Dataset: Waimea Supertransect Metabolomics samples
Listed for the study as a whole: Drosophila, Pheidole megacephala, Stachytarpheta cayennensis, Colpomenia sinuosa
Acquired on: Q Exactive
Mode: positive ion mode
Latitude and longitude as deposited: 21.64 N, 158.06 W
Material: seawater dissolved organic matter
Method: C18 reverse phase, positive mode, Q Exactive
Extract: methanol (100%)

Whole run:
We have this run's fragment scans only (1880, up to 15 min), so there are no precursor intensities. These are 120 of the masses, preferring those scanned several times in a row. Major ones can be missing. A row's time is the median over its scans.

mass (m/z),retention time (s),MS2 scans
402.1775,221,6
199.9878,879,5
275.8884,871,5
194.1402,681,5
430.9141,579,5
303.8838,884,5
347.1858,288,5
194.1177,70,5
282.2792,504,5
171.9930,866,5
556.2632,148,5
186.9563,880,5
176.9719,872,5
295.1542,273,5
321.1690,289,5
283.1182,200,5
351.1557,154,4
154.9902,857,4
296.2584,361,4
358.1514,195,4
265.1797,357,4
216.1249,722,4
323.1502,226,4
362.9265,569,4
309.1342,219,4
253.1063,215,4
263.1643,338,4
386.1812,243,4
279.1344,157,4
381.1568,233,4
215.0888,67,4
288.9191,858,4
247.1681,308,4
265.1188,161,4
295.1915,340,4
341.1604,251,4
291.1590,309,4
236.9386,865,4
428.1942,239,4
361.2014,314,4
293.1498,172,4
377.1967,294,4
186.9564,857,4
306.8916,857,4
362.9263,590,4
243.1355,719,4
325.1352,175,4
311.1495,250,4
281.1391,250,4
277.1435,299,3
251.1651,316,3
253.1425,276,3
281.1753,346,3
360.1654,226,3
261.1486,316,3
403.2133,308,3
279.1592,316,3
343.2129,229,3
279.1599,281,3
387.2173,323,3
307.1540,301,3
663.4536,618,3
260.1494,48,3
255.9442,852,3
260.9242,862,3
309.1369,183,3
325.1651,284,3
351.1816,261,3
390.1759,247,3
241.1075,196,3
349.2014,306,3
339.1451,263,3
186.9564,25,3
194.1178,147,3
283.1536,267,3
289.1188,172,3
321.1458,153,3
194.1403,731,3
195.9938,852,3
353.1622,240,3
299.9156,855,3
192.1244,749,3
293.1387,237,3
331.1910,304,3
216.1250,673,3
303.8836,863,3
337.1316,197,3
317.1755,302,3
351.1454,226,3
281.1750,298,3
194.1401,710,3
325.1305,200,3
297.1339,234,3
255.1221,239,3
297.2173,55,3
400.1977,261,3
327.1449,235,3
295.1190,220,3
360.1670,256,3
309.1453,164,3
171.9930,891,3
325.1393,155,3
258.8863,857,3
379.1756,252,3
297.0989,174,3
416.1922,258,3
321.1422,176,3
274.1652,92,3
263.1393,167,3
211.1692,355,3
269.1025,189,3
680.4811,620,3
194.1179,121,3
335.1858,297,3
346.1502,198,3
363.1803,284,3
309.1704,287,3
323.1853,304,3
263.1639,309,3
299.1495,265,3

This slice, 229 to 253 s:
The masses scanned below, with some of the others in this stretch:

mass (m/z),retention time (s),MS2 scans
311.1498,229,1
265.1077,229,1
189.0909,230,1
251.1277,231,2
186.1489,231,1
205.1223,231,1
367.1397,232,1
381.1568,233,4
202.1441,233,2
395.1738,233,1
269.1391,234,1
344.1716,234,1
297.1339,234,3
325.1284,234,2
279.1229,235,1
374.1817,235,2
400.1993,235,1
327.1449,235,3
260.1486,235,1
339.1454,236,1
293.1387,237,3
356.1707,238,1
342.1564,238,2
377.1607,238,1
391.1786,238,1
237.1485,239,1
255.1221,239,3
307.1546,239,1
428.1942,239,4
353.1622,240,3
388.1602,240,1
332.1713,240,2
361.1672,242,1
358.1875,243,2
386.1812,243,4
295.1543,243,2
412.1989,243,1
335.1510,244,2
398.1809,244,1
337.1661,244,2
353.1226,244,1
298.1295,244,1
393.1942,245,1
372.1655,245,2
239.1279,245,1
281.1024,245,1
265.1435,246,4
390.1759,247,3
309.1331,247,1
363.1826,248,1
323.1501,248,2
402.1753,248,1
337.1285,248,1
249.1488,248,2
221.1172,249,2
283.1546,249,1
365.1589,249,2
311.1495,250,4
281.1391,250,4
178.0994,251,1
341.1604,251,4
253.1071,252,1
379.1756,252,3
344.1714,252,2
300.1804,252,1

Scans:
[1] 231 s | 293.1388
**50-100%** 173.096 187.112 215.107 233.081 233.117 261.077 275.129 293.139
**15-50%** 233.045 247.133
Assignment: Ion formula C16H21O5+; adduct and structure open. (p = 0.99).
Peak assignments:
- m/z 293.139 C16H21O5+ precursor
- m/z 275.129 C16H19O4+ loss of H2O
- m/z 247.133 C15H19O3+ loss of CH2O2
- m/z 233.117 C14H17O3+ loss of C2H4O2
- m/z 233.081 C13H13O4+ loss of C3H8O
- m/z 215.107 C14H15O2+ loss of C2H6O3
- m/z 187.112 C13H15O+
- m/z 173.096 C12H13O+

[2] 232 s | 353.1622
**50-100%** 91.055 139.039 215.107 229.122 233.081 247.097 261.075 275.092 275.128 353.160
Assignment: Ion C18H25O7+, likely [M+H]+ of C18H24O7; structure open. (p = 0.84).
Peak assignments:
- m/z 353.160 C18H25O7+ precursor
- m/z 275.128 C16H19O4+ loss of C2H6O3
- m/z 275.092 C15H15O5+
- m/z 247.097 C14H15O4+
- m/z 233.081 C13H13O4+
- m/z 229.122 C15H17O2+
- m/z 215.107 C14H15O2+
- m/z 139.039 C7H7O3+
- m/z 91.055 C7H7+

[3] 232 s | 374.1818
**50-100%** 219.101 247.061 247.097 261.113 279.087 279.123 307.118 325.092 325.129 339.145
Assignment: Ion C17H28NO8+, likely [M+NH4]+ of C17H24O8; structure open. (p = 0.97).
Peak assignments:
- m/z 339.145 C17H23O7+ loss of H2O + NH3
- m/z 325.129 C16H21O7+
- m/z 307.118 C16H19O6+
- m/z 279.123 C15H19O5+
- m/z 279.087 C14H15O6+
- m/z 261.113 C15H17O4+
- m/z 247.097 C14H15O4+

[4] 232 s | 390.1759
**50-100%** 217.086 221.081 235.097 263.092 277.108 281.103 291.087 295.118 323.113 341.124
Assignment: Ion C17H28NO9+, likely [M+NH4]+ of C17H24O9; structure open. This scan alone may not settle the call. (p = 0.79).
Peak assignments:
- m/z 341.124 C16H21O8+
- m/z 323.113 C16H19O7+
- m/z 295.118 C15H19O6+
- m/z 291.087 C15H15O6+
- m/z 281.103 C14H17O6+
- m/z 277.108 C15H17O5+
- m/z 263.092 C14H15O5+

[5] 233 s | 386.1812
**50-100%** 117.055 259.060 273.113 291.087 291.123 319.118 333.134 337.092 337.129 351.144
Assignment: Ion C18H28NO8+, likely [M+NH4]+ of C18H24O8; structure open. (p = 0.94).
Peak assignments:
- m/z 351.144 C18H23O7+ loss of H2O + NH3
- m/z 337.129 C17H21O7+
- m/z 333.134 C18H21O6+ loss of 2 H2O + NH3
- m/z 319.118 C17H19O6+
- m/z 291.123 C16H19O5+
- m/z 291.087 C15H15O6+
- m/z 273.113 C16H17O4+
- m/z 117.055 C5H9O3+

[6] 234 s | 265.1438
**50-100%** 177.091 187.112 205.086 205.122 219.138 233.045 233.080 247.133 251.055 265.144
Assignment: Ion formula C15H21O4+; adduct and structure open. (p = 1.00).
Peak assignments:
- m/z 265.144 C15H21O4+ precursor
- m/z 247.133 C15H19O3+ loss of H2O
- m/z 219.138 C14H19O2+ loss of CH2O2
- m/z 205.122 C13H17O2+ loss of C2H4O2
- m/z 205.086 C12H13O3+ loss of C3H8O
- m/z 187.112 C13H15O+ loss of C2H6O3
- m/z 177.091 C11H13O2+ loss of C4H8O2

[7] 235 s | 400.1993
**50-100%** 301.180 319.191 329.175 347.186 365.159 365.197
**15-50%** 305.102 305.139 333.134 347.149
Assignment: Ion C19H30NO8+, likely [M+NH4]+ of C19H26O8; structure open. (p = 0.80).
Peak assignments:
- m/z 365.159 C19H25O7+ loss of H2O + NH3
- m/z 347.149 C19H23O6+ loss of 2 H2O + NH3
- m/z 333.134 C18H21O6+
- m/z 305.139 C17H21O5+
- m/z 305.102 C16H17O6+

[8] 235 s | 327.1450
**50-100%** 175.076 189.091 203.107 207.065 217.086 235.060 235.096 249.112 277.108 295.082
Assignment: Probably not a sample metabolite as such: calcium adduct ion, CaC13H28O5Na+. (p = 0.71)

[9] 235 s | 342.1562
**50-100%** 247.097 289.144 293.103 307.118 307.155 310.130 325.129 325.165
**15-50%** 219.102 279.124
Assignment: Ion formula C16H24NO7+; adduct and structure open. (p = 0.99).
Peak assignments:
- m/z 325.129 C16H21O7+ loss of NH3
- m/z 310.130 C15H20NO6+ loss of CH4O
- m/z 307.118 C16H19O6+ loss of H2O + NH3
- m/z 293.103 C15H17O6+
- m/z 279.124 C15H19O5+ loss of CH5NO2
- m/z 247.097 C14H15O4+
- m/z 219.102 C13H15O3+

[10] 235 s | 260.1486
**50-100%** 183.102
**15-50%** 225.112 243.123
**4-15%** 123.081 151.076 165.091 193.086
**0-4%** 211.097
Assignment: Ion formula C12H22NO5+; adduct and structure open. (p = 1.00).
Peak assignments:
- m/z 243.123 C12H19O5+ loss of NH3
- m/z 225.112 C12H17O4+ loss of H2O + NH3
- m/z 193.086 C11H13O3+
- m/z 183.102 C10H15O3+ loss of C2H7NO2
- m/z 165.091 C10H13O2+
- m/z 151.076 C9H11O2+
- m/z 123.081 C8H11O+

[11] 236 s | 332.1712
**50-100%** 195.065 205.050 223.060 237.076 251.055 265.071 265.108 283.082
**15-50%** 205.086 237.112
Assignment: Ion C15H26NO7+, likely [M+NH4]+ of C15H22O7; structure open. (p = 0.96).
Peak assignments:
- m/z 265.108 C14H17O5+
- m/z 237.112 C13H17O4+
- m/z 237.076 C12H13O5+
- m/z 205.086 C12H13O3+

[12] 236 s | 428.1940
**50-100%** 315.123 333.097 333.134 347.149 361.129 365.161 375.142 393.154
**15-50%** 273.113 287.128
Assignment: Likely metal adduct ion. (p = 0.69)

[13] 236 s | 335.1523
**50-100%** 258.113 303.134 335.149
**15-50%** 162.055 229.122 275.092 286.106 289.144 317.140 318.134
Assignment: Elutes with scan 2, and together they fit one molecule, C18H24O7, as [M+H]+ there and [M+H-H2O]+ here. From this scan alone: Unassigned.

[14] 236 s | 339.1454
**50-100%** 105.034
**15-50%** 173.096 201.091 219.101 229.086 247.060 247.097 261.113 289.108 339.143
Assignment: Appears at about the same time as scan 3, and the two masses fit one molecule, C17H24O8, as [M+NH4]+ there and [M+H-H2O]+ here. So this ion is probably C17H23O7+.
Peak assignments:
- m/z 339.143 C17H23O7+ precursor
- m/z 289.108 C16H17O5+
- m/z 261.113 C15H17O4+ loss of C2H6O3
- m/z 247.097 C14H15O4+ loss of C3H8O3
- m/z 229.086 C14H13O3+
- m/z 219.101 C13H15O3+
- m/z 201.091 C13H13O2+
- m/z 173.096 C12H13O+
- m/z 105.034 C7H5O+

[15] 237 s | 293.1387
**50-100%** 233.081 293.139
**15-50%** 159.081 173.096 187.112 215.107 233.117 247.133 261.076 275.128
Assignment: Ion formula C16H21O5+; adduct and structure open. (p = 0.99).
Peak assignments:
- m/z 293.139 C16H21O5+ precursor
- m/z 275.128 C16H19O4+ loss of H2O
- m/z 247.133 C15H19O3+ loss of CH2O2
- m/z 233.117 C14H17O3+ loss of C2H4O2
- m/z 233.081 C13H13O4+ loss of C3H8O
- m/z 215.107 C14H15O2+ loss of C2H6O3
- m/z 187.112 C13H15O+
- m/z 173.096 C12H13O+
- m/z 159.081 C11H11O+

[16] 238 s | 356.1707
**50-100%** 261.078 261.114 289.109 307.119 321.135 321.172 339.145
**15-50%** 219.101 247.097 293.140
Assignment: Probably not a sample metabolite as such: calcium adduct ion, CaC13H32O8+. (p = 0.91)

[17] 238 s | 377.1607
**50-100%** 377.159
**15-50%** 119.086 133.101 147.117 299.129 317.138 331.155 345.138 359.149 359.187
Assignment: Tentative composition C20H25O7+. (p = 0.84).
Peak assignments:
- m/z 377.159 C20H25O7+ precursor
- m/z 359.149 C20H23O6+ loss of H2O
- m/z 331.155 C19H23O5+ loss of CH2O2
- m/z 317.138 C18H21O5+ loss of C2H4O2
- m/z 299.129 C18H19O4+ loss of C2H6O3
- m/z 147.117 C11H15+
- m/z 133.101 C10H13+
- m/z 119.086 C9H11+

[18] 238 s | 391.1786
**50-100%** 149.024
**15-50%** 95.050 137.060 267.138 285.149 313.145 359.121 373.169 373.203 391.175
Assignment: Precursor loses H2O to 373.169.

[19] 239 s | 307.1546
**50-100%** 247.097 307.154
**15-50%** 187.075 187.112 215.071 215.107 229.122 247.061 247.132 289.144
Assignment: Ion formula C17H23O5+; adduct and structure open. (p = 0.99).
Peak assignments:
- m/z 307.154 C17H23O5+ precursor
- m/z 289.144 C17H21O4+ loss of H2O
- m/z 247.132 C15H19O3+ loss of C2H4O2
- m/z 247.097 C14H15O4+ loss of C3H8O
- m/z 229.122 C15H17O2+ loss of C2H6O3
- m/z 215.107 C14H15O2+ loss of C3H8O3
- m/z 187.112 C13H15O+
- m/z 187.075 C12H11O2+

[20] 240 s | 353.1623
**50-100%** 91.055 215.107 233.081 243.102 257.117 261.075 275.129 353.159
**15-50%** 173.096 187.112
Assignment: Ion C18H25O7+, likely [M+H]+ of C18H24O7; structure open. (p = 0.86).
Peak assignments:
- m/z 353.159 C18H25O7+ precursor
- m/z 275.129 C16H19O4+ loss of C2H6O3
- m/z 257.117 C16H17O3+
- m/z 243.102 C15H15O3+
- m/z 233.081 C13H13O4+
- m/z 215.107 C14H15O2+
- m/z 187.112 C13H15O+
- m/z 173.096 C12H13O+
- m/z 91.055 C7H7+

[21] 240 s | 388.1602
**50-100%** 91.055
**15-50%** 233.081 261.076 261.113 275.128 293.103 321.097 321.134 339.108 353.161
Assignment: Tentative composition C17H26NO9+. (p = 0.65).
Peak assignments:
- m/z 339.108 C16H19O8+
- m/z 321.097 C16H17O7+
- m/z 293.103 C15H17O6+
- m/z 275.128 C16H19O4+
- m/z 261.113 C15H17O4+
- m/z 261.076 C14H13O5+
- m/z 91.055 C7H7+

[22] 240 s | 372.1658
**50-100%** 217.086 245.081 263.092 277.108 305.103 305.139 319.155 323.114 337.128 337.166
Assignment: Ion C17H26NO8+, likely [M+NH4]+ of C17H22O8; structure open. (p = 0.95).
Peak assignments:
- m/z 337.128 C17H21O7+ loss of H2O + NH3
- m/z 323.114 C16H19O7+
- m/z 305.103 C16H17O6+
- m/z 277.108 C15H17O5+
- m/z 263.092 C14H15O5+
- m/z 245.081 C14H13O4+

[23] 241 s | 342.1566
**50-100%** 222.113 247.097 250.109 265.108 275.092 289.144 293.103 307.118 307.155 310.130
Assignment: Likely metal adduct ion. (p = 0.57)

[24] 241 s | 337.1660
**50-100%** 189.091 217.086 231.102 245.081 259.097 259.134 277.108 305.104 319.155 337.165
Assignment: Ion C18H25O6+, likely [M+H]+ of C18H24O6; structure open. (p = 0.89).
Peak assignments:
- m/z 337.165 C18H25O6+ precursor
- m/z 319.155 C18H23O5+ loss of H2O
- m/z 277.108 C15H17O5+ loss of C3H8O
- m/z 259.134 C16H19O3+ loss of C2H6O3
- m/z 259.097 C15H15O4+
- m/z 231.102 C14H15O3+
- m/z 217.086 C13H13O3+
- m/z 189.091 C12H13O2+

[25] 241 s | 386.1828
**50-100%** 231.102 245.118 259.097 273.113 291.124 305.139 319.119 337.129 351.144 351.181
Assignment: Ion C18H28NO8+, likely [M+NH4]+ of C18H24O8; structure open. (p = 0.95).
Peak assignments:
- m/z 351.144 C18H23O7+ loss of H2O + NH3
- m/z 337.129 C17H21O7+
- m/z 319.119 C17H19O6+
- m/z 305.139 C17H21O5+
- m/z 291.124 C16H19O5+
- m/z 273.113 C16H17O4+
- m/z 259.097 C15H15O4+
- m/z 245.118 C15H17O3+

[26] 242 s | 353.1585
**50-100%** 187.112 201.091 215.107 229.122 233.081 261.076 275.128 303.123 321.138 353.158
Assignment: Ion C18H25O7+, likely [M+H]+ of C18H24O7; structure open. (p = 0.86).
Peak assignments:
- m/z 353.158 C18H25O7+ precursor
- m/z 303.123 C17H19O5+
- m/z 275.128 C16H19O4+ loss of C2H6O3
- m/z 233.081 C13H13O4+
- m/z 229.122 C15H17O2+
- m/z 215.107 C14H15O2+
- m/z 201.091 C13H13O2+
- m/z 187.112 C13H15O+

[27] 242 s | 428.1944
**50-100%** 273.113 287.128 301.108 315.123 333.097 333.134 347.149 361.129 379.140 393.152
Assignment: Likely metal adduct ion. (p = 0.69)

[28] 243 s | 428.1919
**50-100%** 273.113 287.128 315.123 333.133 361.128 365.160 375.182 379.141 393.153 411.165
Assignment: Likely metal adduct ion. (p = 0.69)

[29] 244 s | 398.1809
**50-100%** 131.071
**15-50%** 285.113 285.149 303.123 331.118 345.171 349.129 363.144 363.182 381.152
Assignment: Ion C19H28NO8+, likely [M+NH4]+ of C19H24O8; structure open. (p = 0.90).
Peak assignments:
- m/z 363.144 C19H23O7+ loss of H2O + NH3
- m/z 349.129 C18H21O7+
- m/z 331.118 C18H19O6+
- m/z 303.123 C17H19O5+
- m/z 285.149 C18H21O3+
- m/z 285.113 C17H17O4+
- m/z 131.071 C6H11O3+

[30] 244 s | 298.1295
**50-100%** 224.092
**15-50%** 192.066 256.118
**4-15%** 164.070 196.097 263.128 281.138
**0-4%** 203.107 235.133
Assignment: Probably not a sample metabolite as such: calcium adduct ion, CaC11H25NO4Na+. (p = 0.57)

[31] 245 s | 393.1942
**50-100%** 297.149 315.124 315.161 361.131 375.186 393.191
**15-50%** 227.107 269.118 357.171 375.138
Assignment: Likely metal adduct ion. (p = 0.52)

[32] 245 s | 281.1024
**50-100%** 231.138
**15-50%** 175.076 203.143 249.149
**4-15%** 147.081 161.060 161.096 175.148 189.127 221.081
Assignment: Tentative composition C14H17O6+. This scan alone may not settle the call. Some main peaks are unassigned, so the spectrum may be mixed.

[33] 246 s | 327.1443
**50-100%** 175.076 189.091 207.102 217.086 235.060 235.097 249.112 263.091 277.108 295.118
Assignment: Probably not a sample metabolite as such: calcium adduct ion, CaC13H28O5Na+. (p = 0.71)

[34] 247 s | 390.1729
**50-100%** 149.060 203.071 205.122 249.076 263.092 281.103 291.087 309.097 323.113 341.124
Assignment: No confident match or formula.

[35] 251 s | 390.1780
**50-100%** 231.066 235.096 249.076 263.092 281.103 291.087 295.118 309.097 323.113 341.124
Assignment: Ion C17H28NO9+, likely [M+NH4]+ of C17H24O9; structure open. This scan alone may not settle the call. (p = 0.70).
Peak assignments:
- m/z 341.124 C16H21O8+
- m/z 323.113 C16H19O7+
- m/z 309.097 C15H17O7+
- m/z 295.118 C15H19O6+
- m/z 291.087 C15H15O6+
- m/z 281.103 C14H17O6+
- m/z 263.092 C14H15O5+

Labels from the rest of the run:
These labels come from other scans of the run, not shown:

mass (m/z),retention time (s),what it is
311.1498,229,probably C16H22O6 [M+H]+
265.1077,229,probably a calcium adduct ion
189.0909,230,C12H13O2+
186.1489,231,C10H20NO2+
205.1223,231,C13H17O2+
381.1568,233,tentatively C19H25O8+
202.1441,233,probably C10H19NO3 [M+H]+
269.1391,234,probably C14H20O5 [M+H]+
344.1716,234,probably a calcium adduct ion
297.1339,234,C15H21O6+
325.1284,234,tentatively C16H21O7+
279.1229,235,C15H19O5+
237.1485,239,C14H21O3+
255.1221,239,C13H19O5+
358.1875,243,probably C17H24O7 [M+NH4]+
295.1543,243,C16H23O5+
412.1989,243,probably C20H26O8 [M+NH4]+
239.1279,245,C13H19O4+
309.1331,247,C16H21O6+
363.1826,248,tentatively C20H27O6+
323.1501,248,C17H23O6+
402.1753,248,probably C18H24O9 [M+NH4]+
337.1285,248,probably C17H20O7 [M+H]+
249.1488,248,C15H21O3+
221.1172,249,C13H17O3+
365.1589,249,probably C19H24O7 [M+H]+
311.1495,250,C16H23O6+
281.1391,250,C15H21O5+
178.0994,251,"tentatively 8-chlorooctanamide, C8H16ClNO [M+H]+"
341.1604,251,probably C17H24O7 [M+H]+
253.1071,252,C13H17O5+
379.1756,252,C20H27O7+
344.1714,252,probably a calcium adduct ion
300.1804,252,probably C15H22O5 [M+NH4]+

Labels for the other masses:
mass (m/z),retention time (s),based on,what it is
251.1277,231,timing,probably [M+H-H2O]+ of the molecule that gives 269.1391 (C14H20O5)
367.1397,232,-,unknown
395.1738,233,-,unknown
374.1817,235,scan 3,probably C17H24O8 [M+NH4]+
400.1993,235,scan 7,probably C19H26O8 [M+NH4]+
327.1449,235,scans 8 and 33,probably a calcium adduct ion
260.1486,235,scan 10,C12H22NO5+
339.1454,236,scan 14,probably C17H22O7 [M+H]+
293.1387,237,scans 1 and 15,C16H21O5+
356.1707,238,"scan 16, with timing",probably [M+NH4]+ of the molecule that gives 339.1454 (C17H22O7)
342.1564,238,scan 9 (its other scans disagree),C16H24NO7+
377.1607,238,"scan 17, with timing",probably [M+H-H2O]+ of the molecule that gives 412.1989 (C20H26O8)
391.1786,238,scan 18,unknown
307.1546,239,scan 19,C17H23O5+
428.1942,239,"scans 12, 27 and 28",probably a metal adduct ion
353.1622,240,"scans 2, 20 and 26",probably C18H24O7 [M+H]+
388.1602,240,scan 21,tentatively C17H26NO9+
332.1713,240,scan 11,probably C15H22O7 [M+NH4]+
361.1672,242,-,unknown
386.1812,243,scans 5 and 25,probably C18H24O8 [M+NH4]+
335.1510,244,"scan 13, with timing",probably [M+H-H2O]+ of the molecule that gives 353.1622 (C18H24O7)
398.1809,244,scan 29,probably C19H24O8 [M+NH4]+
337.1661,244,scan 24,probably C18H24O6 [M+H]+
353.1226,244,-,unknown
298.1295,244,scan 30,probably a calcium adduct ion
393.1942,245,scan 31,probably a metal adduct ion
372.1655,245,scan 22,probably C17H22O8 [M+NH4]+
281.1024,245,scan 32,tentatively C14H17O6+ (the spectrum may be mixed)
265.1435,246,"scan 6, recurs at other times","C15H21O4+ (perhaps background, or a peak's tail)"
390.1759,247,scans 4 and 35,probably C17H24O9 [M+NH4]+
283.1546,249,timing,probably [M+H]+ of the molecule that gives 300.1804 (C15H22O5)

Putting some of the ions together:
- At 234 s, 2 masses probably come from one molecule, C14H20O5: 269.1391 [M+H]+ and 251.1277 [M+H-H2O]+.
- At 236 s, 2 masses probably come from one molecule, C17H22O7: 339.1454 [M+H]+ and 356.1707 [M+NH4]+.
- At 240 s, 2 masses probably come from one molecule, C18H24O7: 353.1622 [M+H]+ and 335.1510 [M+H-H2O]+.
- At 243 s, 2 masses probably come from one molecule, C20H26O8: 412.1989 [M+NH4]+ and 377.1607 [M+H-H2O]+.
- At 252 s, 2 masses probably come from one molecule, C15H22O5: 300.1804 [M+NH4]+ and 283.1546 [M+H]+.